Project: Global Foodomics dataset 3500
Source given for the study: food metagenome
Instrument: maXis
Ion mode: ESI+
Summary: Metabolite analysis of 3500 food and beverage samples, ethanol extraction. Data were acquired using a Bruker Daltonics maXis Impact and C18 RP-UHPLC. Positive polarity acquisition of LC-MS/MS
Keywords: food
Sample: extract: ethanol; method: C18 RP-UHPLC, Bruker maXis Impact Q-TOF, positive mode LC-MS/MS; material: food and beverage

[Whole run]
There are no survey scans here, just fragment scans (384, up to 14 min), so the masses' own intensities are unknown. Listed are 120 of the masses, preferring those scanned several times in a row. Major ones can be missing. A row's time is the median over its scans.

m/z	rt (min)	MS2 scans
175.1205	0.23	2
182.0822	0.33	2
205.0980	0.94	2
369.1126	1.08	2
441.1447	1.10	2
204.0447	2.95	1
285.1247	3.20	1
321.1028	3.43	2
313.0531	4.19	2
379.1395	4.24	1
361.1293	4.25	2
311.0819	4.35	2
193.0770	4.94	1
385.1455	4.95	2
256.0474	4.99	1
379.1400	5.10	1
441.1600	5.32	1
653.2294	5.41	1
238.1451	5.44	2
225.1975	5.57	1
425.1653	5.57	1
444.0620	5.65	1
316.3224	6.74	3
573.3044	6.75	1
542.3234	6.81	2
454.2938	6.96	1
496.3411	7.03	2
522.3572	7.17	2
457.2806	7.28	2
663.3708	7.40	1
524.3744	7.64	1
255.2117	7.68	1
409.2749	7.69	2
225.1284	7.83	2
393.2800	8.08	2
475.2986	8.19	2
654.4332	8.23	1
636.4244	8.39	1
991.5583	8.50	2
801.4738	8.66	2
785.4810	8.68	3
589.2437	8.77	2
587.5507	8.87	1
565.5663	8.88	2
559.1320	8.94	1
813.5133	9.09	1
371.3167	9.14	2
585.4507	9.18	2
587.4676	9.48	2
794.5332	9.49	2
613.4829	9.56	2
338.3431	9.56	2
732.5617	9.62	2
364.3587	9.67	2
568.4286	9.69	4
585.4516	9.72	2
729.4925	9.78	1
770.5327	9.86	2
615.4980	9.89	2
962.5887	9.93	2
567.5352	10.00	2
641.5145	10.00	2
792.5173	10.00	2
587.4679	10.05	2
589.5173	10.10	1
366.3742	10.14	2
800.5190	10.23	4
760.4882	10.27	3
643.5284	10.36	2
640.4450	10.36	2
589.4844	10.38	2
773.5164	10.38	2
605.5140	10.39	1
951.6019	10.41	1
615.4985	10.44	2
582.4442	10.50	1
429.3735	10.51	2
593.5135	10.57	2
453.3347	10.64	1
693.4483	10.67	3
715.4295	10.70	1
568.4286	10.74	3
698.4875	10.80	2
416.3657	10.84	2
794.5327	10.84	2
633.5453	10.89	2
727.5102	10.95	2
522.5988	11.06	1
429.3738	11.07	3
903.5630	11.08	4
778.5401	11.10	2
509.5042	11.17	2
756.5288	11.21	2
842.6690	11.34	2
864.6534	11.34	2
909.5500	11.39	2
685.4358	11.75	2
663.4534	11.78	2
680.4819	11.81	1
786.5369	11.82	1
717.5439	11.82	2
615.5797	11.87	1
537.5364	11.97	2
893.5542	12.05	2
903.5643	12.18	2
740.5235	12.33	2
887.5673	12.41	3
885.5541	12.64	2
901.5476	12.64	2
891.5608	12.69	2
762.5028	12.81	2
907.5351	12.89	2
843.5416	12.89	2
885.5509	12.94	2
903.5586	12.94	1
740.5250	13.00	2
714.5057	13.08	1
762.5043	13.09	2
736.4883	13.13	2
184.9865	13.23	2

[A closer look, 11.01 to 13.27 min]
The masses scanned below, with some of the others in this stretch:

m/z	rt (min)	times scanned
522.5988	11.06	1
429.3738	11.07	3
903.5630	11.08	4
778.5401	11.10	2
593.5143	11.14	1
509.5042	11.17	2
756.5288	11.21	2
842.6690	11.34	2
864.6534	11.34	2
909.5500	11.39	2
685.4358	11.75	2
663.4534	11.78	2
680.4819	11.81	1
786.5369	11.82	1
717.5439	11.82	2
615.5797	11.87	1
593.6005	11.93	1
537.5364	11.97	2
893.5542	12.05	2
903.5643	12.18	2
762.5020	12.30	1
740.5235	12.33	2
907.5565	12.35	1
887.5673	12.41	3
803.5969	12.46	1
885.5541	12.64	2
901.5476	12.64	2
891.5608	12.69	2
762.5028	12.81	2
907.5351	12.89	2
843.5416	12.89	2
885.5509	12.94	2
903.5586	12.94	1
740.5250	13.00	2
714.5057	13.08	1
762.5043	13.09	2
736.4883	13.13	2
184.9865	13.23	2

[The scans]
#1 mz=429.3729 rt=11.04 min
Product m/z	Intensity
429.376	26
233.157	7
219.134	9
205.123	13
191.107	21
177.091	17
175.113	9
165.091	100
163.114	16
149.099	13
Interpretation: Composition C29H49O2+; not identified further. This scan alone may not settle the call. (p = 0.94).
Peak assignments:
- 163.114 C11H15O+
- 165.091 C10H13O2+
- 175.113 C12H15O+
- 191.107 C12H15O2+
- 205.123 C13H17O2+
- 429.376 C29H49O2+ (precursor)

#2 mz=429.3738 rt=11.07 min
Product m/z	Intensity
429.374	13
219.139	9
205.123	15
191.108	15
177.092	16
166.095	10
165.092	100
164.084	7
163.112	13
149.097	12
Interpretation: C29H49O2+; most likely C29H48O2 as [M+H]+. No structure assigned. (p = 0.74).
Peak assignments:
- 149.097 C10H13O+
- 163.112 C11H15O+
- 165.092 C10H13O2+
- 177.092 C11H13O2+
- 191.108 C12H15O2+
- 205.123 C13H17O2+
- 219.139 C14H19O2+
- 429.374 C29H49O2+ (precursor)

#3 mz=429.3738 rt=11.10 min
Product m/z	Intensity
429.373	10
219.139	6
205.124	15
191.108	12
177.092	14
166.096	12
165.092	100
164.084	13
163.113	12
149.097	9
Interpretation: Composition C29H49O2+; not identified further. (p = 0.96). Likely class: Prenol lipids.
Peak assignments:
- 149.097 C10H13O+
- 163.113 C11H15O+
- 164.084 C10H12O2+•
- 165.092 C10H13O2+
- 177.092 C11H13O2+
- 191.108 C12H15O2+
- 205.124 C13H17O2+
- 219.139 C14H19O2+
- 429.373 C29H49O2+ (precursor)

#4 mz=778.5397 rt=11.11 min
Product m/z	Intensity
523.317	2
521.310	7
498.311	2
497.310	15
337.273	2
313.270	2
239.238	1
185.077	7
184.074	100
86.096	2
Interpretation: Fragments are those of a phosphatidylcholine. Mass fits PC 36:6, C44H76NO8P, as [M+H]+.
Peak assignments:
- 184.074 C5H15NO4P+
- 521.310 C29H46O6P+

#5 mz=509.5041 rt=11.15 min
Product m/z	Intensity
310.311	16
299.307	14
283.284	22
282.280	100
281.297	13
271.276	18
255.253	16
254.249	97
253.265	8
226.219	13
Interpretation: [M+H]+ of C32H64N2O2; a weak lead is N-[2-(tetradecanoylamino)ethyl]hexadecanamide, CCCCCCCCCCCCCCCC(=O)NCCNC(=O)CCCCCCCCCCCCC or something close to it. (p = 0.50).
Peak assignments:
- 226.219 C14H28NO+
- 253.265 C16H33N2+
- 254.249 C16H32NO+
- 271.276 C16H35N2O+
- 281.297 C18H37N2+
- 282.280 C18H36NO+
- 299.307 C18H39N2O+
- 310.311 C20H40NO+ (loss of C12H25NO)

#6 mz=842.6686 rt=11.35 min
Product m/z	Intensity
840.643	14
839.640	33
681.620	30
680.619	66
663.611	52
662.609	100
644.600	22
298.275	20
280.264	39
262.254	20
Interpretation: A weak lead: HexCer 42:2;O4, C48H91NO10, [M+H]+. (p = 0.63).
Peak assignments:
- 262.254 C18H32N+
- 280.264 C18H34NO+
- 298.275 C18H36NO2+
- 662.609 C42H80NO4+ (loss of C6H12O6)
- 663.611 C46H79O2+
- 680.619 C46H80O3+•

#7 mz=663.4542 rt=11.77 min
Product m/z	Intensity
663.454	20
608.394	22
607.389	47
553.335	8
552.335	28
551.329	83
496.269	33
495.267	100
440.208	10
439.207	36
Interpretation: Composition C42H64O4P+; not identified further. This scan alone may not settle the call.

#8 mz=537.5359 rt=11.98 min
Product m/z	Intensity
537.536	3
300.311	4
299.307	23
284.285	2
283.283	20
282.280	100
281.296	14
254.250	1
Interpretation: [M+H]+ of C34H68N2O2; a weak lead is N-[2-(hexadecanoylamino)ethyl]hexadecanamide, CCCCCCCCCCCCCCCC(=O)NCCNC(=O)CCCCCCCCCCCCCCC or something close to it. (p = 0.68).
Peak assignments:
- 281.296 C18H37N2+
- 282.280 C18H36NO+
- 299.307 C18H39N2O+
- 537.536 C34H69N2O2+ (precursor)

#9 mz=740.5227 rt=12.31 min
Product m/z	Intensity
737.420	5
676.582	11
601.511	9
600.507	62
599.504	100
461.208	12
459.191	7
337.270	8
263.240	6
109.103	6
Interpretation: PE 36:4, C41H74NO8P, [M+H]+; phosphatidylethanolamine by its class-specific fragments.
Peak assignments:
- 109.103 C8H13+
- 263.240 C18H31O+
- 599.504 C39H67O4+ (loss of C2H8NO4P)

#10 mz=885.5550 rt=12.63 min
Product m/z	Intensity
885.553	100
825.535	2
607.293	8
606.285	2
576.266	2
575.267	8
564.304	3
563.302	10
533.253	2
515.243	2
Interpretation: C55H73N4O6+; most likely C55H72N4O6 as [M+H]+. No structure assigned. This scan alone may not settle the call. (p = 0.82).
Peak assignments:
- 515.243 C30H33N3O5+•
- 533.253 C30H35N3O6+•
- 575.267 C35H35N4O4+
- 576.266 C36H36N2O5+•
- 606.285 C36H38N4O5+•
- 607.293 C36H39N4O5+
- 825.535 C53H69N4O4+ (loss of C2H4O2)
- 885.553 C55H73N4O6+ (precursor)

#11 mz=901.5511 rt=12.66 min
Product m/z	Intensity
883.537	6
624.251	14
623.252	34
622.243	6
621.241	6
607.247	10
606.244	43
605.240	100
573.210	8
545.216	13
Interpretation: Best ion formula, uncertain: C55H73N4O7+.

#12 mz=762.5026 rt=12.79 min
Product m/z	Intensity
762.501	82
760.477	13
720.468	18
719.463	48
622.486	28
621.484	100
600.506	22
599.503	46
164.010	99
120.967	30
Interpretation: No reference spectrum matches. No confident formula. Precursor loses C2H8NO4P to 621.484.

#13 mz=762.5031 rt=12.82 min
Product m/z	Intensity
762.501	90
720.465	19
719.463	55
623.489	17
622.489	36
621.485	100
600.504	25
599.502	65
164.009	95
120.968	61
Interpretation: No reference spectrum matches. No confident formula. Precursor loses C2H8NO4P to 621.485.

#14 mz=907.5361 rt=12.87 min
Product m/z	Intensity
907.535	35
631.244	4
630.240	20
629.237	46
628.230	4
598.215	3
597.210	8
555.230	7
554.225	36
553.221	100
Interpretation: Best ion formula, uncertain: C55H72N4NaO6+. (p = 0.51).
Peak assignments:
- 553.221 C30H32N3NaO6+•
- 907.535 C55H72N4NaO6+ (precursor)
Ranked candidates for C55H72N4O6 [M+Na]+:
- Pheophytin-b, C=Cc1c(C)c2cc3nc(c4c5[nH]c(cc6nc(cc1[nH]2)C(C=O)=C6CC)c(C)c5C(=O)C4C(=O)OC)C(CCC(=O)OCC=C(C)CCCC(C)CCCC(C)CCCC(C)C)C3C: 0.13
- something else: 0.87

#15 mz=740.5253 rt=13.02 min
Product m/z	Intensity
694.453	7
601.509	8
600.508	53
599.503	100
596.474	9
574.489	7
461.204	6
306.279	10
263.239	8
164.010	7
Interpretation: phosphatidylethanolamine; PE 36:4; C41H74NO8P; [M+H]+. Sum composition; the individual chains are not resolved.
Peak assignments:
- 263.239 C18H31O+
- 574.489 C36H64NO4+ (loss of C5H11O4P)
- 596.474 C38H62NO4+

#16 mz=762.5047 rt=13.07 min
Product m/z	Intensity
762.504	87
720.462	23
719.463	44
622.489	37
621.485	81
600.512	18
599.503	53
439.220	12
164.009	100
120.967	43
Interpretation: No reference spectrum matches. No confident formula. Precursor loses C3H6 to 720.462, C2H8NO4P to 621.485.

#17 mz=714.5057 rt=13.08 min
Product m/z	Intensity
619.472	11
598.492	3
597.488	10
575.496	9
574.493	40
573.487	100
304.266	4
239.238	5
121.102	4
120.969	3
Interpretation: Composition C39H73NO8P+; not identified further. (p = 1.00).
Peak assignments:
- 239.238 C16H31O+
- 619.472 C34H68O7P+ (loss of C5H5NO)

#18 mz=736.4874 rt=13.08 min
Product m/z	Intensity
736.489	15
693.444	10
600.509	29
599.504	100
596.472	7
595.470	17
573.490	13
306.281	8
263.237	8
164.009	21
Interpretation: C39H72NNaO8P+; most likely C39H72NO8P as [M+Na]+. No structure assigned. (p = 0.97).
Peak assignments:
- 164.009 C2H8NNaO4P+
- 263.237 C16H32NaO+
- 306.281 C20H36NO+
- 599.504 C37H68NaO4+ (loss of C2H4NO4P)
- 736.489 C39H72NNaO8P+ (precursor)

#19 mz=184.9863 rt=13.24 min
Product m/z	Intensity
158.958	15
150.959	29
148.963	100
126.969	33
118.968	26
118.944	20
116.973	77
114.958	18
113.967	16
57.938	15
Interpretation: Likely inorganic or metal-containing ion. (p = 0.80)

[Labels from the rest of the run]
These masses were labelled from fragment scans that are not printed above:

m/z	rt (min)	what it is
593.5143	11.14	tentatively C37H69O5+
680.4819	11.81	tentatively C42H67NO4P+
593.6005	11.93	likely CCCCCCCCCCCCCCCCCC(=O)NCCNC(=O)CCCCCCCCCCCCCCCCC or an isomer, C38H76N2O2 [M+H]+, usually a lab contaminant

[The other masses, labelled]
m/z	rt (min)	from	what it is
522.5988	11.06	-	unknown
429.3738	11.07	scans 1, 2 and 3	probably C29H48O2 [M+H]+
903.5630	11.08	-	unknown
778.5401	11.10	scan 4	PC 36:6, C44H76NO8P [M+H]+
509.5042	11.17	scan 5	tentatively N-[2-(tetradecanoylamino)ethyl]hexadecanamide or an isomer, C32H64N2O2 [M+H]+, usually a lab contaminant
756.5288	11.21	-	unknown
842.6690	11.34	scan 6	tentatively HexCer 42:2;O4, C48H91NO10 [M+H]+
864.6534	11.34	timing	probably [M+Na]+ of the molecule that gives 842.6690 (tentatively HexCer 42:2;O4)
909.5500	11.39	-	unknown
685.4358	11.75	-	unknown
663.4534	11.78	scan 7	probably C42H64O4P+
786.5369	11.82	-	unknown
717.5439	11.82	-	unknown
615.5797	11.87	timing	probably [M+Na]+ of the molecule that gives 593.6005 (C38H76N2O2), usually a lab contaminant
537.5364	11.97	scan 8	tentatively N-[2-(hexadecanoylamino)ethyl]hexadecanamide or an isomer, C34H68N2O2 [M+H]+, usually a lab contaminant
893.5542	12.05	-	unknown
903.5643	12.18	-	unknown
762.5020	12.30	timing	probably [M+Na]+ of the molecule that gives 740.5235 (PE 36:4)
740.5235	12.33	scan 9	PE 36:4, C41H74NO8P [M+H]+
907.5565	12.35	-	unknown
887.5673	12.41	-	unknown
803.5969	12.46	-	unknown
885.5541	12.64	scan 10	probably C55H72N4O6 [M+H]+
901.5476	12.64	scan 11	tentatively C55H73N4O7+
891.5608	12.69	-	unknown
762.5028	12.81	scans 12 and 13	unknown
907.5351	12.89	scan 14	tentatively C55H72N4NaO6+
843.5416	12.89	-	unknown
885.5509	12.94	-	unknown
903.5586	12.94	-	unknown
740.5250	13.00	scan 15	PE 36:4, C41H74NO8P [M+H]+
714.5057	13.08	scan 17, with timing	probably [M+H]+ of the molecule that gives 736.4883 (C39H72NO8P)
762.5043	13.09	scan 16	unknown
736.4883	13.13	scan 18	probably C39H72NO8P [M+Na]+
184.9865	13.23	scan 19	probably an inorganic or metal-containing ion

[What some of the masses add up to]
- At 11.34 min, 2 masses probably come from one molecule, tentatively HexCer 42:2;O4 (C48H91NO10): 842.6690 [M+H]+ and 864.6534 [M+Na]+.
- At 11.93 min, 2 masses probably come from one molecule, likely CCCCCCCCCCCCCCCCCC(=O)NCCNC(=O)CCCCCCCCCCCCCCCCC or an isomer (C38H76N2O2), usually a lab contaminant: 593.6005 [M+H]+ and 615.5797 [M+Na]+.
- At 12.33 min, 2 masses probably come from one molecule, PE 36:4 (C41H74NO8P): 740.5235 [M+H]+ and 762.5020 [M+Na]+.
- At 13.13 min, 2 masses probably come from one molecule, C39H72NO8P: 736.4883 [M+Na]+ and 714.5057 [M+H]+.